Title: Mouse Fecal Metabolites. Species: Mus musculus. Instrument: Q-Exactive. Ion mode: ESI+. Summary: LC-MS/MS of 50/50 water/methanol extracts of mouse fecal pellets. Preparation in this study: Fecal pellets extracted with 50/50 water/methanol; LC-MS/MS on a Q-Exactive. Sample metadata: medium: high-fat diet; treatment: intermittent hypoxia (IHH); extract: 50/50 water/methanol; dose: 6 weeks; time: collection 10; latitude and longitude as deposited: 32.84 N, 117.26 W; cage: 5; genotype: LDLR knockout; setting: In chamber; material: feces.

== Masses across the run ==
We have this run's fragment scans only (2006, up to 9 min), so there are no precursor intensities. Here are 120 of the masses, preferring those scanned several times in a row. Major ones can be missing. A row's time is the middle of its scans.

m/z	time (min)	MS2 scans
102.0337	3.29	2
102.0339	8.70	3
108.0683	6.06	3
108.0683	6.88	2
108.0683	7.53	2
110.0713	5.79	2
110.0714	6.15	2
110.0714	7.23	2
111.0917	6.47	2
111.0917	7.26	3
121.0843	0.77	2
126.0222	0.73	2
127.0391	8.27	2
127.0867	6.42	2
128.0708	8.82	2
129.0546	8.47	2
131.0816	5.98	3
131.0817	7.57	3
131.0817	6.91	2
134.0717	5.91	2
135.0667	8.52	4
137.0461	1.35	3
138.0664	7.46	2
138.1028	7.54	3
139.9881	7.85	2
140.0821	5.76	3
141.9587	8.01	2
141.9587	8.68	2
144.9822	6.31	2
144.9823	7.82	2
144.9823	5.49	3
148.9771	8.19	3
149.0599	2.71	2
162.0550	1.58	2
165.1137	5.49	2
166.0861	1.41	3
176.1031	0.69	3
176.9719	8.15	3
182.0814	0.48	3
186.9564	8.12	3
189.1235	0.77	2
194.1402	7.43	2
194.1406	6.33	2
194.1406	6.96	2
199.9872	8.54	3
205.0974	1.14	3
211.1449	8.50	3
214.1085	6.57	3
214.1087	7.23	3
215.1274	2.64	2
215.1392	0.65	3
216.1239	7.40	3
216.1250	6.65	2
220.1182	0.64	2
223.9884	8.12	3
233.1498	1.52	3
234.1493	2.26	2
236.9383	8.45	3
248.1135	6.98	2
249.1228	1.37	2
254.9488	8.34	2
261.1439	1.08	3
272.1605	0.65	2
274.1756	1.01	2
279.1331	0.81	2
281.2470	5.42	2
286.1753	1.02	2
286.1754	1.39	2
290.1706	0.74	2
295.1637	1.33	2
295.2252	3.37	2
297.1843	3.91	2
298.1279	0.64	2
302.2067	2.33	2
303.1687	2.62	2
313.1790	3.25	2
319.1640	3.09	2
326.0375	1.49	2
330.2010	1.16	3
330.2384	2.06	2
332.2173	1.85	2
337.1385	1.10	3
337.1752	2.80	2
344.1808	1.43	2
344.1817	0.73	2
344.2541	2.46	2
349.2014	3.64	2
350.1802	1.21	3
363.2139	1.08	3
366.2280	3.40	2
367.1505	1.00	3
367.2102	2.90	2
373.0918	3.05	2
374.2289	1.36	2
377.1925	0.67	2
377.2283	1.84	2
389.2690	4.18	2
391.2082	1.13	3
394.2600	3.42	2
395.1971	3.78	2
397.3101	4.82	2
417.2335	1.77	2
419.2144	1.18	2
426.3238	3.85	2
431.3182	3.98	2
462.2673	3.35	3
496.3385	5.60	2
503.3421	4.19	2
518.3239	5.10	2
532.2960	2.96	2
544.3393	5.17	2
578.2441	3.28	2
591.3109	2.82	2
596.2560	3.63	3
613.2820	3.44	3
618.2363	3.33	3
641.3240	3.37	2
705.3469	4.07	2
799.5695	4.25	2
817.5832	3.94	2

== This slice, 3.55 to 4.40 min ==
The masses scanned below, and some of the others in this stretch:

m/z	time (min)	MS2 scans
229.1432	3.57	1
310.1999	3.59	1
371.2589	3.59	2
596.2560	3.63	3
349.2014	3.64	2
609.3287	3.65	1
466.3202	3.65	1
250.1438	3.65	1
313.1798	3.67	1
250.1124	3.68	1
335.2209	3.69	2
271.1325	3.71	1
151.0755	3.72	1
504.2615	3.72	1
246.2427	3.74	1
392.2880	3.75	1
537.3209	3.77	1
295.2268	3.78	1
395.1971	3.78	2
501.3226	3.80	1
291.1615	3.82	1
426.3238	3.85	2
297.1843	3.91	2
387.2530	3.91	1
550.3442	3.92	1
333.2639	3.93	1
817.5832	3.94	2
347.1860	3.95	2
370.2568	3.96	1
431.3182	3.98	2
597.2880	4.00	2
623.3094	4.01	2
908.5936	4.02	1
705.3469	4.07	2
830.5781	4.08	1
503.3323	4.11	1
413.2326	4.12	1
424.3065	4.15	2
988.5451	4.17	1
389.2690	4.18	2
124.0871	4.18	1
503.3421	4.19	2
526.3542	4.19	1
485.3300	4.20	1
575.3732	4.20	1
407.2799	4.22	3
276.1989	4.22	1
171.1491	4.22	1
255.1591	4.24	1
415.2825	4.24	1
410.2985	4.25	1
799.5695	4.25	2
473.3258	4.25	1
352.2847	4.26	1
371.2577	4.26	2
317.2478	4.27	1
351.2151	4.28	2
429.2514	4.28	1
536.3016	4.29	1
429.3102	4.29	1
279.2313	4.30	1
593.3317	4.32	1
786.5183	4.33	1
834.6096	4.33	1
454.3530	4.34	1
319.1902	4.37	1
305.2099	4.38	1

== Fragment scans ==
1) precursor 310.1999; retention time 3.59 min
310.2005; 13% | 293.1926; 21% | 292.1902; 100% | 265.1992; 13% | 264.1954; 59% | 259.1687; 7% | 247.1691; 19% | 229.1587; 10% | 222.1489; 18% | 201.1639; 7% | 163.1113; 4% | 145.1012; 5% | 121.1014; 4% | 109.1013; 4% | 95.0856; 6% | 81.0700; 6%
Composition C17H28NO4+; not identified further. (p = 0.92).
Peaks: 310.2005: C17H28NO4+ (precursor) | 292.1902: C17H26NO3+ loss of H2O | 264.1954: C16H26NO2+ loss of CH2O2 | 247.1691: C16H23O2+ loss of CH5NO2 | 229.1587: C16H21O+ | 222.1489: C13H20NO2+ loss of C4H8O2 | 201.1639: C15H21+ | 163.1113: C11H15O+ | 145.1012: C11H13+ | 121.1014: C9H13+ | 109.1013: C8H13+ | 95.0856: C7H11+ | 81.0700: C6H9+

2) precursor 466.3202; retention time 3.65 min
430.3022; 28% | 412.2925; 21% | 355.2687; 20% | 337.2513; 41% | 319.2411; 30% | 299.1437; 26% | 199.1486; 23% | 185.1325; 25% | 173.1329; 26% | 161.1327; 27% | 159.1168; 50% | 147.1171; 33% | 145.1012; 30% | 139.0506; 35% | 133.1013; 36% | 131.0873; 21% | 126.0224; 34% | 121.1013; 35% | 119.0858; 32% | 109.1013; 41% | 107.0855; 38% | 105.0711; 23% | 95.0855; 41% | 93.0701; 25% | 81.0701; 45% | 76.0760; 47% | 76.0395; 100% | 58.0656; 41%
Level 3: C26H43NO6 | [M+H]+ | glycohyocholic acid or isomer | C1CC(O)CC2C(O)C(O)C3C4CCC(C(C)CCC(=O)NCC(=O)O)C4(C)CCC3C12C.
Peaks: 337.2513: C24H33O+ | 199.1486: C15H19+ | 185.1325: C14H17+ | 173.1329: C13H17+ | 161.1327: C12H17+ | 159.1168: C12H15+ | 147.1171: C11H15+ | 145.1012: C11H13+ | 133.1013: C10H13+ | 121.1013: C9H13+ | 119.0858: C9H11+ | 109.1013: C8H13+ | 107.0855: C8H11+ | 105.0711: C8H9+ | 95.0855: C7H11+ | 93.0701: C7H9+ | 81.0701: C6H9+ | 76.0395: C2H6NO2+

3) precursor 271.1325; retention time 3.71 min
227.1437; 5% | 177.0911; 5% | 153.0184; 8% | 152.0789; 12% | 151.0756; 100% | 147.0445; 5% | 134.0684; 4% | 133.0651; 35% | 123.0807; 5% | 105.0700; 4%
Ion formula probably C17H19O3+. (p = 0.53).
Peaks: 227.1437: C16H19O+ loss of CO2 | 177.0911: C11H13O2+ loss of C6H6O | 151.0756: C9H11O2+ | 147.0445: C9H7O2+ | 133.0651: C9H9O+ | 123.0807: C8H11O+ | 105.0700: C8H9+

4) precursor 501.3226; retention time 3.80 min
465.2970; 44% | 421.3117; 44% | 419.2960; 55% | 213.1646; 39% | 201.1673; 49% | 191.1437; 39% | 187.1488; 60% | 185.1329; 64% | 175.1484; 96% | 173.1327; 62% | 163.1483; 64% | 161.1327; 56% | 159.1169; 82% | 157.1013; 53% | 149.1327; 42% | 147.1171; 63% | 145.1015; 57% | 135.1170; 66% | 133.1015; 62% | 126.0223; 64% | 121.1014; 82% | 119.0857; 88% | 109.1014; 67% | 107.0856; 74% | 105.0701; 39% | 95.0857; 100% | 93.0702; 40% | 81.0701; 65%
Composition C30H45O6+; not identified further. (p = 1.00).
Peaks: 465.2970: C30H41O4+ loss of 2 H2O | 421.3117: C29H41O2+ loss of CH4O4 | 419.2960: C29H39O2+ | 213.1646: C16H21+ | 191.1437: C13H19O+ | 187.1488: C14H19+ | 185.1329: C14H17+ | 175.1484: C13H19+ | 173.1327: C13H17+ | 163.1483: C12H19+ | 161.1327: C12H17+ | 159.1169: C12H15+ | 157.1013: C12H13+ | 149.1327: C11H17+ | 147.1171: C11H15+ | 145.1015: C11H13+ | 135.1170: C10H15+ | 133.1015: C10H13+ | 121.1014: C9H13+ | 119.0857: C9H11+ | 109.1014: C8H13+ | 107.0856: C8H11+ | 105.0701: C8H9+ | 95.0857: C7H11+ | 93.0702: C7H9+ | 81.0701: C6H9+

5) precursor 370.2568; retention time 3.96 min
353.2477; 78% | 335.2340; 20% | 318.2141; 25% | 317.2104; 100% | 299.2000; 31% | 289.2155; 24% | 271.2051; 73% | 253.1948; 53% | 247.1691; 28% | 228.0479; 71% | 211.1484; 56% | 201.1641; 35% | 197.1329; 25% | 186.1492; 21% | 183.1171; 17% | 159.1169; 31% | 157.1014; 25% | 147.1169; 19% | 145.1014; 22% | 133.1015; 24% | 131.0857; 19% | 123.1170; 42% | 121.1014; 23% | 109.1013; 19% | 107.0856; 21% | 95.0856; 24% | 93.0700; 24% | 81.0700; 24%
Composition C20H36NO5+; not identified further. (p = 0.93).
Peaks: 317.2104: C20H29O3+ loss of 2 H2O + NH3 | 299.2000: C20H27O2+ | 289.2155: C19H29O2+ | 271.2051: C19H27O+ | 253.1948: C19H25+ | 201.1641: C15H21+ | 197.1329: C15H17+ | 186.1492: C10H20NO2+ | 183.1171: C14H15+ | 159.1169: C12H15+ | 157.1014: C12H13+ | 147.1169: C11H15+ | 145.1014: C11H13+ | 133.1015: C10H13+ | 131.0857: C10H11+ | 123.1170: C9H15+ | 121.1014: C9H13+ | 109.1013: C8H13+ | 107.0856: C8H11+ | 95.0856: C7H11+ | 93.0700: C7H9+ | 81.0700: C6H9+

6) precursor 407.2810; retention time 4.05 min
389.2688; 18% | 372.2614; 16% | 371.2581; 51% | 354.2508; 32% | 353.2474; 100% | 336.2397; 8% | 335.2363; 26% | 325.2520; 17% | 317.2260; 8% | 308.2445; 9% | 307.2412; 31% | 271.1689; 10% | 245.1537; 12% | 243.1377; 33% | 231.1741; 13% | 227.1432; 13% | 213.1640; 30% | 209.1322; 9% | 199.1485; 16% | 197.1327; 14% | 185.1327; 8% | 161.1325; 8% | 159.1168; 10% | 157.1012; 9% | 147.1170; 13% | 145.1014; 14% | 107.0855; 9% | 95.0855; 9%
[M+H]+, C24H38O5, CC(CCC(=O)O)C1CCC2C3C(O)CC4CC(O)CCC4(C)C3CC(=O)C12C, 3-alpha-7-beta-12-keto [level 2]. Class: Lipids and lipid-like molecules / Steroids and steroid derivatives.
Peaks: 389.2688: C24H37O4+ loss of H2O | 371.2581: C24H35O3+ loss of 2 H2O | 353.2474: C24H33O2+ loss of 3 H2O | 335.2363: C24H31O+ | 325.2520: C23H33O+ | 317.2260: C24H29+ | 307.2412: C23H31+ | 245.1537: C16H21O2+ | 231.1741: C16H23O+ | 213.1640: C16H21+ | 209.1322: C16H17+ | 199.1485: C15H19+ | 197.1327: C15H17+ | 185.1327: C14H17+ | 161.1325: C12H17+ | 159.1168: C12H15+ | 157.1012: C12H13+ | 147.1170: C11H15+ | 145.1014: C11H13+ | 107.0855: C8H11+

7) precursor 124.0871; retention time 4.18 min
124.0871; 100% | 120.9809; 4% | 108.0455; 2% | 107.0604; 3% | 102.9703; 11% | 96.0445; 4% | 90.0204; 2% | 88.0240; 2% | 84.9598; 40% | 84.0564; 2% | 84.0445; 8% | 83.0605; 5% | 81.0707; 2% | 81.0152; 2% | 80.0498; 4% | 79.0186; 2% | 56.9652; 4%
Ion formula probably C6H10N3+. This spectrum alone may not be enough to confirm it.

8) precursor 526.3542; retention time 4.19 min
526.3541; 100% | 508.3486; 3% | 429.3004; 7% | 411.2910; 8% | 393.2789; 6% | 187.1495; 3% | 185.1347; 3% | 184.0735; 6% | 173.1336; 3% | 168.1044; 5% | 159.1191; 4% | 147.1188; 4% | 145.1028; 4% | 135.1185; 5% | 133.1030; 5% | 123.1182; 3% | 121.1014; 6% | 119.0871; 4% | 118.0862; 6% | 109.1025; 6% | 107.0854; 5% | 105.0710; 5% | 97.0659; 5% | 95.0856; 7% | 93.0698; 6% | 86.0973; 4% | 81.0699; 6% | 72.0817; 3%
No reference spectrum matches. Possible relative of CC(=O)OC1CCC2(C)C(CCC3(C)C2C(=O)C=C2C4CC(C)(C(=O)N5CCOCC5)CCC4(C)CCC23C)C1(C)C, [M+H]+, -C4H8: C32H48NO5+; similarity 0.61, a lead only. No formula scored well. By mass alone: 173.1336 C13H17+, 121.1014 C9H13+, 118.0862 C5H12NO2+, 107.0854 C8H11+, 105.0710 C8H9+, 97.0659 C6H9O+, 95.0856 C7H11+, 93.0698 C7H9+, 86.0973 C5H12N+, 81.0699 C6H9+, 72.0817 C4H10N+.

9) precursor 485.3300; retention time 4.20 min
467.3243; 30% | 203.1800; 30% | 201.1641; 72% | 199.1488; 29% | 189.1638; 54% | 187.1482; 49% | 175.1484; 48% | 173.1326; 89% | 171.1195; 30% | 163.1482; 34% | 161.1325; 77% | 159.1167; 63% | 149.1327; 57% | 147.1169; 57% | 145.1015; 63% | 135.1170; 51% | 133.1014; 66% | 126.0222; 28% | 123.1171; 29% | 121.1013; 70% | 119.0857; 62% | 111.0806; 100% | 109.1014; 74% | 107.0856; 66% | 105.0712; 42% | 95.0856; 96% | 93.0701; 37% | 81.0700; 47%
C30H45O5+; most likely C30H44O5 as [M+H]+. No structure assigned. (p = 0.81). Likely class: Prenol lipids.
Peaks: 203.1800: C15H23+ | 201.1641: C15H21+ | 199.1488: C15H19+ | 189.1638: C14H21+ | 187.1482: C14H19+ | 175.1484: C13H19+ | 173.1326: C13H17+ | 163.1482: C12H19+ | 161.1325: C12H17+ | 159.1167: C12H15+ | 149.1327: C11H17+ | 147.1169: C11H15+ | 145.1015: C11H13+ | 135.1170: C10H15+ | 133.1014: C10H13+ | 123.1171: C9H15+ | 121.1013: C9H13+ | 119.0857: C9H11+ | 111.0806: C7H11O+ | 109.1014: C8H13+ | 107.0856: C8H11+ | 105.0712: C8H9+ | 95.0856: C7H11+ | 93.0701: C7H9+ | 81.0700: C6H9+

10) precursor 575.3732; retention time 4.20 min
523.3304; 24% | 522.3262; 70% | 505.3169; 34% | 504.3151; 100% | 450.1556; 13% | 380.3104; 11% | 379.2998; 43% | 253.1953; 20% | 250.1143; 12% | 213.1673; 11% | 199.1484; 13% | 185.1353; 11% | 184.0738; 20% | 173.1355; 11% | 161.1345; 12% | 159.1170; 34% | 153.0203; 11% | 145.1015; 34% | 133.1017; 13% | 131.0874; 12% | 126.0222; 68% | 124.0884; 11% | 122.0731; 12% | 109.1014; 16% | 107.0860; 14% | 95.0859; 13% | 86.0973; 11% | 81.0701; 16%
[M+NH4]+ of C29H51NO7S; a weak lead is CC(CCCC(C)C1CCC2C3C(O)CC4CC(O)CCC4(C)C3CC(O)C12C)C(=O)NCCS(=O)(=O)O or something close to it. (p = 0.51).
Peaks: 522.3262: C29H48NO5S+ loss of 2 H2O + NH3 | 504.3151: C29H46NO4S+ | 253.1953: C19H25+ | 213.1673: C13H25S+ | 199.1484: C15H19+ | 185.1353: C11H21S+ | 173.1355: C10H21S+ | 159.1170: C12H15+ | 145.1015: C11H13+ | 133.1017: C10H13+ | 126.0222: C2H8NO3S+ | 122.0731: C8H10O+• | 109.1014: C8H13+ | 107.0860: C8H11+ | 95.0859: C7H11+ | 86.0973: C5H12N+ | 81.0701: C6H9+

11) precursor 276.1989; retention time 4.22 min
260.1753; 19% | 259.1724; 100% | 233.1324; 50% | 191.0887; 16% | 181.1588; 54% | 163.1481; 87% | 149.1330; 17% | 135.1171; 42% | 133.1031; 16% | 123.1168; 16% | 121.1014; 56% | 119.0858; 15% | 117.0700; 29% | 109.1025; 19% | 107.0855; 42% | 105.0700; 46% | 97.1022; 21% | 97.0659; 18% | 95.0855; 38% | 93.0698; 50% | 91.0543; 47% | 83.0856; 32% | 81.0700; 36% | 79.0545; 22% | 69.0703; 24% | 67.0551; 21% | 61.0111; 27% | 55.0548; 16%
Ion formula probably C14H30NO2S+. A better scan would help confirm this. (p = 0.71).
Peaks: 259.1724: C14H27O2S+ loss of NH3 | 181.1588: C12H21O+ | 163.1481: C12H19+ | 149.1330: C11H17+ | 135.1171: C10H15+ | 123.1168: C9H15+ | 121.1014: C9H13+ | 119.0858: C9H11+ | 117.0700: C9H9+ | 107.0855: C8H11+ | 105.0700: C8H9+ | 97.1022: C7H13+ | 97.0659: C6H9O+ | 95.0855: C7H11+ | 93.0698: C7H9+ | 91.0543: C7H7+ | 83.0856: C6H11+ | 81.0700: C6H9+ | 79.0545: C6H7+ | 69.0703: C5H9+ | 67.0551: C5H7+ | 61.0111: C2H5S+ | 55.0548: C4H7+

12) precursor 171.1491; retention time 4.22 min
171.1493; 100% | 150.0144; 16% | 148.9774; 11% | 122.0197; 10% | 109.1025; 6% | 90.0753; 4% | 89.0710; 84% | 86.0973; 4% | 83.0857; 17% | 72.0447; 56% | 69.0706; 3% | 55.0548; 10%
[M+H]+ of C9H18N2O; best candidate, uncertain: 3-Cyclohexyl-1,1-dimethylurea, CN(C)C(=O)NC1CCCCC1. (p = 0.62).
Chance of each structure for C9H18N2O [M+H]+: 3-Cyclohexyl-1,1-dimethylurea, CN(C)C(=O)NC1CCCCC1 (0.62) | other (0.38)
Peaks: 171.1493: C9H19N2O+ (precursor) | 89.0710: C3H9N2O+ loss of C6H10 | 86.0973: C5H12N+ loss of C4H7NO | 83.0857: C6H11+ loss of C3H8N2O | 72.0447: C3H6NO+ loss of C6H13N | 69.0706: C5H9+ | 55.0548: C4H7+

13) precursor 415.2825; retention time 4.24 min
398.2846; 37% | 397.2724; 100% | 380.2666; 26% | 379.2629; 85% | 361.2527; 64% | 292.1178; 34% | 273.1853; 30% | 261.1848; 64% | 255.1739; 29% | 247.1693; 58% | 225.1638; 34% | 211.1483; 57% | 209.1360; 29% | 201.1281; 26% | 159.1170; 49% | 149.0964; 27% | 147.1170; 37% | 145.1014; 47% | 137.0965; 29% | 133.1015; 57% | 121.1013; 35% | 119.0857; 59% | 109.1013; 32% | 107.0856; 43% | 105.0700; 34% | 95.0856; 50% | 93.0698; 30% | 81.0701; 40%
Composition C26H39O4+; not identified further. (p = 1.00).
Peaks: 398.2846: C26H38O3+• | 397.2724: C26H37O3+ loss of H2O | 379.2629: C26H35O2+ loss of 2 H2O | 361.2527: C26H33O+ loss of 3 H2O | 273.1853: C18H25O2+ | 261.1848: C17H25O2+ | 255.1739: C18H23O+ | 247.1693: C16H23O2+ | 225.1638: C17H21+ | 211.1483: C16H19+ | 201.1281: C14H17O+ | 159.1170: C12H15+ | 149.0964: C10H13O+ | 147.1170: C11H15+ | 145.1014: C11H13+ | 137.0965: C9H13O+ | 133.1015: C10H13+ | 121.1013: C9H13+ | 119.0857: C9H11+ | 109.1013: C8H13+ | 107.0856: C8H11+ | 105.0700: C8H9+ | 95.0856: C7H11+ | 93.0698: C7H9+ | 81.0701: C6H9+

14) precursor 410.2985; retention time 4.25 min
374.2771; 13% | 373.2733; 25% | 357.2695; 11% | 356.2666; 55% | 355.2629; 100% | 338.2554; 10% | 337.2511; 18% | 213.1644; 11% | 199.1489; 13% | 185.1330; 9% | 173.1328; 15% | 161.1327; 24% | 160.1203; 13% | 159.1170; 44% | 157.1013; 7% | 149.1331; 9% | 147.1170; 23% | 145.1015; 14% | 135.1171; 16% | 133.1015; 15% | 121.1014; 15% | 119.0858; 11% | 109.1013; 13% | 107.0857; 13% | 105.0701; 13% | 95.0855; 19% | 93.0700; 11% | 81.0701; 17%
[M+H]+ of C24H40O5; probably Muricholic acid, CC(CCC(=O)O)C1CCC2C3C(O)C(O)C4CC(O)CCC4(C)C3CCC12C or a near isomer. The selected precursor is its M+1 isotope peak. (p = 0.86)

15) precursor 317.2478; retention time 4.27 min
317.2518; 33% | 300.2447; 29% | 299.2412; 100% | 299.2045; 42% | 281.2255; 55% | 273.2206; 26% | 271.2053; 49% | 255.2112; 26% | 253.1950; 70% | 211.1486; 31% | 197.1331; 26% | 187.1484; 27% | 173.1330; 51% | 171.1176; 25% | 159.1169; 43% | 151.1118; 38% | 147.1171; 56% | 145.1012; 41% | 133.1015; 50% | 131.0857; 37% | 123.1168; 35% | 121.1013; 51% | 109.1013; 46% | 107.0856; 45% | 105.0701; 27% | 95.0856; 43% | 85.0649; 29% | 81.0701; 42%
C21H33O2+; most likely C21H32O2 as [M+H]+. No structure assigned. (p = 0.72).
Chance of each structure for C21H32O2 [M+H]+: 5beta-pregnan-3,20-dione, CC(=O)C1CCC2C3CCC4CC(=O)CCC4(C)C3CCC12C (0.40) | CC12CCC(O)CC1=CCC1C2CCC2(C)C1CCC21CCO1 (0.13) | other (0.47)
Peaks: 281.2255: C21H29+ loss of 2 H2O | 273.2206: C19H29O+ loss of C2H4O | 271.2053: C19H27O+ loss of C2H6O | 255.2112: C19H27+ loss of C2H6O2 | 253.1950: C19H25+ | 187.1484: C14H19+ | 173.1330: C13H17+ | 171.1176: C13H15+ | 159.1169: C12H15+ | 151.1118: C10H15O+ | 147.1171: C11H15+ | 145.1012: C11H13+ | 133.1015: C10H13+ | 131.0857: C10H11+ | 123.1168: C9H15+ | 121.1013: C9H13+ | 109.1013: C8H13+ | 107.0856: C8H11+ | 105.0701: C8H9+ | 95.0856: C7H11+ | 85.0649: C5H9O+ | 81.0701: C6H9+

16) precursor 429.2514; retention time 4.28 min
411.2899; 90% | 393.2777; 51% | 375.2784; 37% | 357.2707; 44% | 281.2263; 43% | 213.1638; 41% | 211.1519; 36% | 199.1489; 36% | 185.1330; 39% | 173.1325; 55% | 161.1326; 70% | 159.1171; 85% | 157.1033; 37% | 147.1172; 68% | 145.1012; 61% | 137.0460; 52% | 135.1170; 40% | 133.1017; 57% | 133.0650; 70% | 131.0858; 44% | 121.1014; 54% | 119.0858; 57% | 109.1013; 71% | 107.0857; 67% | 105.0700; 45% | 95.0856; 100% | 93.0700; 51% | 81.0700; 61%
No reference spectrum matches. No formula scored well. By mass alone: 173.1325 C13H17+, 161.1326 C12H17+, 159.1171 C12H15+, 147.1172 C11H15+, 145.1012 C11H13+, 135.1170 C10H15+, 133.1017 C10H13+, 131.0858 C10H11+, 121.1014 C9H13+, 119.0858 C9H11+, 109.1013 C8H13+, 107.0857 C8H11+, 105.0700 C8H9+, 95.0856 C7H11+, 93.0700 C7H9+, 81.0700 C6H9+.

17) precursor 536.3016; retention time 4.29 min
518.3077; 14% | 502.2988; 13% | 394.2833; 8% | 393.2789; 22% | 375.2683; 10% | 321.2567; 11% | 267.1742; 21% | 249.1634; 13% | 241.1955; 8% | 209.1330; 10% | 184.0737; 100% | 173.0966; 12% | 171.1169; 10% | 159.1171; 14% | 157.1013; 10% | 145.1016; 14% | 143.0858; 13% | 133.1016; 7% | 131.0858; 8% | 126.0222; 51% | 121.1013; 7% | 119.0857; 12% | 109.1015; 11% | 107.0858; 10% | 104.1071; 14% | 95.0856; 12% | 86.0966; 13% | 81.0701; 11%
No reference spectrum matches. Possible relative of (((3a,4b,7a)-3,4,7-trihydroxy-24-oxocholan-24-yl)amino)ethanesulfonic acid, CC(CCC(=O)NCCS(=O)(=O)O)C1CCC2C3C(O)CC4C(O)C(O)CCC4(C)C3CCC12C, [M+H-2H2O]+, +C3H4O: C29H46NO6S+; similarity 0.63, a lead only. No formula scored well. By mass alone: 171.1169 C13H15+, 159.1171 C12H15+, 157.1013 C12H13+, 145.1016 C11H13+, 143.0858 C11H11+, 133.1016 C10H13+, 131.0858 C10H11+, 121.1013 C9H13+, 119.0857 C9H11+, 109.1015 C8H13+, 107.0858 C8H11+, 104.1071 C5H14NO+, 95.0856 C7H11+, 86.0966 C5H12N+, 81.0701 C6H9+.

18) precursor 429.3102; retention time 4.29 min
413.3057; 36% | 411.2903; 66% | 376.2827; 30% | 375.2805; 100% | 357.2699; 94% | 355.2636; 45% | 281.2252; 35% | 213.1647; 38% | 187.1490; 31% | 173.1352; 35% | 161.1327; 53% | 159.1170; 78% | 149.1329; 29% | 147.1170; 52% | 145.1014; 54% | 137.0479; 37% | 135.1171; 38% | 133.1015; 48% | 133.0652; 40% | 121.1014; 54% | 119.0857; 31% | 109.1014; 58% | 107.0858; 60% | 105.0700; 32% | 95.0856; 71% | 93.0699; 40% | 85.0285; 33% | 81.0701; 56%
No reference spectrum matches. No formula scored well. Precursor loses 3 H2O to 375.2805. By mass alone: 161.1327 C12H17+, 159.1170 C12H15+, 149.1329 C11H17+, 147.1170 C11H15+, 145.1014 C11H13+, 135.1171 C10H15+, 133.1015 C10H13+, 121.1014 C9H13+, 119.0857 C9H11+, 109.1014 C8H13+, 107.0858 C8H11+, 105.0700 C8H9+, 95.0856 C7H11+, 93.0699 C7H9+, 85.0285 C4H5O2+, 81.0701 C6H9+.

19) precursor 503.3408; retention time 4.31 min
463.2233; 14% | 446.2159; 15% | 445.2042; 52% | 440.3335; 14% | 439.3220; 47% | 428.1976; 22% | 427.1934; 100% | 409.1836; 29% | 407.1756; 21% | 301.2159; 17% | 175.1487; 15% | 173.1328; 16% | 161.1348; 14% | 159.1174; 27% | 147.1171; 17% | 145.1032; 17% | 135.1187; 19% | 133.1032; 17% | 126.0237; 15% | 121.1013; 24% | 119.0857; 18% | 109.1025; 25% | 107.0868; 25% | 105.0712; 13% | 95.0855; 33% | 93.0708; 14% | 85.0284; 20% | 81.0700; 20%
Ion formula probably C30H47O6+. A better scan would help confirm this. Some main peaks are unassigned, so the spectrum may be mixed.

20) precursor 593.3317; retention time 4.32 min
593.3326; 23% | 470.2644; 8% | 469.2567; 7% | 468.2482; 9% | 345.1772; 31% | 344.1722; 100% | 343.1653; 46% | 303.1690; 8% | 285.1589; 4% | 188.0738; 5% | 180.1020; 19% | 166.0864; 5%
C33H45N4O6+; most likely C33H44N4O6 as [M+H]+. No structure assigned. (p = 0.72). Likely class: Tetrapyrroles and derivatives.
Chance of each structure for C33H44N4O6 [M+H]+: CCC1=C(C)C(Cc2[nH]c(C=C3N=C(CC4NC(=O)C(C)C4CC)C(C)=C3CCC(=O)O)c(CCC(=O)O)c2C)NC1=O (in silico) (0.16) | other (0.84)
Peaks: 593.3326: C33H45N4O6+ (precursor) | 470.2644: C26H36N3O5+ | 469.2567: C28H37O6+ | 468.2482: C26H34N3O5+ | 344.1722: C19H24N2O4+• | 343.1653: C19H23N2O4+ | 303.1690: C17H23N2O3+ | 285.1589: C17H21N2O2+ | 180.1020: C10H14NO2+ | 166.0864: C9H12NO2+

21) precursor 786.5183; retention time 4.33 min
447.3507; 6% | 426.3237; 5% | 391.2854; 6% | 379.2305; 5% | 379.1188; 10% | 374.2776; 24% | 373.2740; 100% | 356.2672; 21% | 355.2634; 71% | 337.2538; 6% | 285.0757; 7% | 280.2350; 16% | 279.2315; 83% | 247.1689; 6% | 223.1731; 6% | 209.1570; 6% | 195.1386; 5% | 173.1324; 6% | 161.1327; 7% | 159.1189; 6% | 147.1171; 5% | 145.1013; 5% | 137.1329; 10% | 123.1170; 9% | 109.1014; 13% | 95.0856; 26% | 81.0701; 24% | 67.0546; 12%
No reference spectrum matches. No formula scored well. By mass alone: 173.1324 C13H17+, 161.1327 C12H17+, 147.1171 C11H15+, 137.1329 C10H17+, 123.1170 C9H15+, 109.1014 C8H13+, 95.0856 C7H11+, 81.0701 C6H9+, 67.0546 C5H7+.

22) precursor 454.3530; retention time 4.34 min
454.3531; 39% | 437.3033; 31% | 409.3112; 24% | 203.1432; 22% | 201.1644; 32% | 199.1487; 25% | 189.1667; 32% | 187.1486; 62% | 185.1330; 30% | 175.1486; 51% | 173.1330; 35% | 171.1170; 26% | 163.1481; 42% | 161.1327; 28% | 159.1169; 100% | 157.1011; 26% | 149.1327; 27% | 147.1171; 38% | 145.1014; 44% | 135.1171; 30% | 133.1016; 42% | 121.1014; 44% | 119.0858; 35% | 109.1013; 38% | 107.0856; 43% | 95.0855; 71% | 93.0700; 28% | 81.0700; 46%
Ion formula probably C26H48NO5+. (p = 0.88).
Chance of each structure for C26H44O5 [M+NH4]+: CCC1C(O)C2C3CCC(C(C)CCC(=O)O)C3(C)CC(O)C2C2(C)CCC(O)CC12 (0.09) | CCOC(=O)CCC(C)C1CCC2C3C(O)C(O)C4CC(O)CCC4(C)C3CCC12C (0.07) | other (0.84)
Peaks: 454.3531: C26H48NO5+ (precursor) | 203.1432: C14H19O+ | 201.1644: C15H21+ | 199.1487: C15H19+ | 187.1486: C14H19+ | 185.1330: C14H17+ | 175.1486: C13H19+ | 173.1330: C13H17+ | 171.1170: C13H15+ | 163.1481: C12H19+ | 161.1327: C12H17+ | 159.1169: C12H15+ | 157.1011: C12H13+ | 149.1327: C11H17+ | 147.1171: C11H15+ | 145.1014: C11H13+ | 135.1171: C10H15+ | 133.1016: C10H13+ | 121.1014: C9H13+ | 119.0858: C9H11+ | 109.1013: C8H13+ | 107.0856: C8H11+ | 95.0855: C7H11+ | 93.0700: C7H9+ | 81.0700: C6H9+

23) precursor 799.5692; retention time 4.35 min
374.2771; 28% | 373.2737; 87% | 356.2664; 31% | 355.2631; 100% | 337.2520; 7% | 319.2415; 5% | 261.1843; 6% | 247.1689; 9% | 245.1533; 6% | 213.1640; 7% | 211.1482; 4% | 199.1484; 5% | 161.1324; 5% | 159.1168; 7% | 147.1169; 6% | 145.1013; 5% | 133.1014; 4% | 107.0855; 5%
Ion formula probably C48H79O9+. This ion alone may not settle the call. (p = 0.81).
Peaks: 373.2737: C24H37O3+ | 355.2631: C24H35O2+ | 337.2520: C24H33O+ | 319.2415: C24H31+ | 261.1843: C17H25O2+ | 247.1689: C16H23O2+ | 245.1533: C16H21O2+ | 213.1640: C16H21+ | 211.1482: C16H19+ | 199.1484: C15H19+ | 161.1324: C12H17+ | 159.1168: C12H15+ | 147.1169: C11H15+ | 145.1013: C11H13+ | 133.1014: C10H13+ | 107.0855: C8H11+

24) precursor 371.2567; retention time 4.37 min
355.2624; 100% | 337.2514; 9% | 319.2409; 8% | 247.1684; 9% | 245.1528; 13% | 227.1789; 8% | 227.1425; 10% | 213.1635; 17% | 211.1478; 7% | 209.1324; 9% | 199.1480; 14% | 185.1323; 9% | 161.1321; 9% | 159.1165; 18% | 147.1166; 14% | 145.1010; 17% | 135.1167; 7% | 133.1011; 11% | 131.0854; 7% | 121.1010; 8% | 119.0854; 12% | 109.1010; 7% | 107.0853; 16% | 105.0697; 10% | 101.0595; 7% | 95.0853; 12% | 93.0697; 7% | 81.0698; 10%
This mass peaks at the same time as that of scan 6, and together they fit one molecule, C24H38O5, as [M+H]+ there and [M+H-2H2O]+ here. So this ion is probably C24H35O3+.
Peaks: 247.1684: C16H23O2+ | 245.1528: C16H21O2+ | 227.1789: C17H23+ | 227.1425: C16H19O+ | 213.1635: C16H21+ | 211.1478: C16H19+ | 209.1324: C16H17+ | 199.1480: C15H19+ | 185.1323: C14H17+ | 161.1321: C12H17+ | 159.1165: C12H15+ | 147.1166: C11H15+ | 145.1010: C11H13+ | 135.1167: C10H15+ | 133.1011: C10H13+ | 131.0854: C10H11+ | 121.1010: C9H13+ | 119.0854: C9H11+ | 109.1010: C8H13+ | 107.0853: C8H11+ | 105.0697: C8H9+ | 101.0595: C5H9O2+ | 95.0853: C7H11+ | 93.0697: C7H9+ | 81.0698: C6H9+

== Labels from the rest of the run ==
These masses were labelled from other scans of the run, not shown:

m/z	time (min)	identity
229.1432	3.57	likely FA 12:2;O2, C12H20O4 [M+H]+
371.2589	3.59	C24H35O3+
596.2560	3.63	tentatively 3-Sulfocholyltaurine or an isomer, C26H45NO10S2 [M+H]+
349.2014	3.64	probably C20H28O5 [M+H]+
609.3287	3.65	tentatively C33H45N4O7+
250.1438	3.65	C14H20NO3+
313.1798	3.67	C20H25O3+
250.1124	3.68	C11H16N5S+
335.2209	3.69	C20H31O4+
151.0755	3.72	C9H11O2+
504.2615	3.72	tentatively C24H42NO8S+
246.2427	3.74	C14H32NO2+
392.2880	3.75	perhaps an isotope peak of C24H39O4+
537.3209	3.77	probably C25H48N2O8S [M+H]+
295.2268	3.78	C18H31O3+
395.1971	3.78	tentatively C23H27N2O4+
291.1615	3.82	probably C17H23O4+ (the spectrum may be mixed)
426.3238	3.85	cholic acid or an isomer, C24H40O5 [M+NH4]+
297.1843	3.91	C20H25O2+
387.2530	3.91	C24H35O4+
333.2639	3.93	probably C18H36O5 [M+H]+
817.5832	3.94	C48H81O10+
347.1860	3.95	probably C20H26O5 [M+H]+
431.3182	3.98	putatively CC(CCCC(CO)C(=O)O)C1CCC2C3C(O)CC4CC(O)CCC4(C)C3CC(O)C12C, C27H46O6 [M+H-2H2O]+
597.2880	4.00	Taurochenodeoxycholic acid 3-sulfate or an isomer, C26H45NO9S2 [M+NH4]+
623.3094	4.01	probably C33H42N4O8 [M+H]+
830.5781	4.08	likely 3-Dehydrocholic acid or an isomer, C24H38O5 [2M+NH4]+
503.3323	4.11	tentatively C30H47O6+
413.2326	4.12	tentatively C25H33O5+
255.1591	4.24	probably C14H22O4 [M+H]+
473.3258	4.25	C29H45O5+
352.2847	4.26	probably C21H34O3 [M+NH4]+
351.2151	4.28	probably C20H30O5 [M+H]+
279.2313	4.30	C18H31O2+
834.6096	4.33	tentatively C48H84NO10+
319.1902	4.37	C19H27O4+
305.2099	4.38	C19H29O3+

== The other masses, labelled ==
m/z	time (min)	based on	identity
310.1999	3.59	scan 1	C17H28NO4+
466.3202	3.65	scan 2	tentatively glycohyocholic acid or an isomer, C26H43NO6 [M+H]+
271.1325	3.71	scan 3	tentatively C17H19O3+
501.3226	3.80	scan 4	C30H45O6+
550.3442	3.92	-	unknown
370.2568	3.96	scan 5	C20H36NO5+
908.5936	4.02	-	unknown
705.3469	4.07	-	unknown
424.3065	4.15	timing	probably [M+NH4]+ of the molecule that gives 407.2799 (putatively 3-alpha-7-beta-12-keto)
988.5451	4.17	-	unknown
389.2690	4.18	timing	probably [M+H-H2O]+ of the molecule that gives 407.2799 (putatively 3-alpha-7-beta-12-keto)
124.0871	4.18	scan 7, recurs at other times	tentatively C6H10N3+ (perhaps background, or a peak's tail)
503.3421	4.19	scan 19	tentatively C30H47O6+ (the spectrum may be mixed)
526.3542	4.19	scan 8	unknown
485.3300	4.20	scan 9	probably C30H44O5 [M+H]+
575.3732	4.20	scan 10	tentatively CC(CCCC(C)C1CCC2C3C(O)CC4CC(O)CCC4(C)C3CC(O)C12C)C(=O)NCCS(=O)(=O)O or an isomer, C29H51NO7S [M+NH4]+
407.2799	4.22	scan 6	putatively 3-alpha-7-beta-12-keto, C24H38O5 [M+H]+
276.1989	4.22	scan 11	tentatively C14H30NO2S+
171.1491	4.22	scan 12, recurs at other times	tentatively 3-Cyclohexyl-1,1-dimethylurea, C9H18N2O [M+H]+ (perhaps background, or a peak's tail)
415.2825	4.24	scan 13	C26H39O4+
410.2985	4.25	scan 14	perhaps an isotope peak of C24H41O5+
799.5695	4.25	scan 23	tentatively C48H79O9+
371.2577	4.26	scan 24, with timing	probably [M+H-2H2O]+ of the molecule that gives 407.2799 (putatively 3-alpha-7-beta-12-keto)
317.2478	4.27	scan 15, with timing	probably [M+H-H2O]+ of the molecule that gives 352.2847 (C21H34O3)
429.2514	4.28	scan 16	unknown
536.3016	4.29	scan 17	unknown
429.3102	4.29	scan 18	unknown
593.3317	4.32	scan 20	probably C33H44N4O6 [M+H]+
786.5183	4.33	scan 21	unknown
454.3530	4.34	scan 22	tentatively C26H48NO5+

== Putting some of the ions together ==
- At 4.22 min, 4 masses probably come from one molecule, putatively 3-alpha-7-beta-12-keto (C24H38O5): 407.2799 [M+H]+, 424.3065 [M+NH4]+, 389.2690 [M+H-H2O]+ and 371.2577 [M+H-2H2O]+.
- At 4.26 min, 2 masses probably come from one molecule, C21H34O3: 352.2847 [M+NH4]+ and 317.2478 [M+H-H2O]+.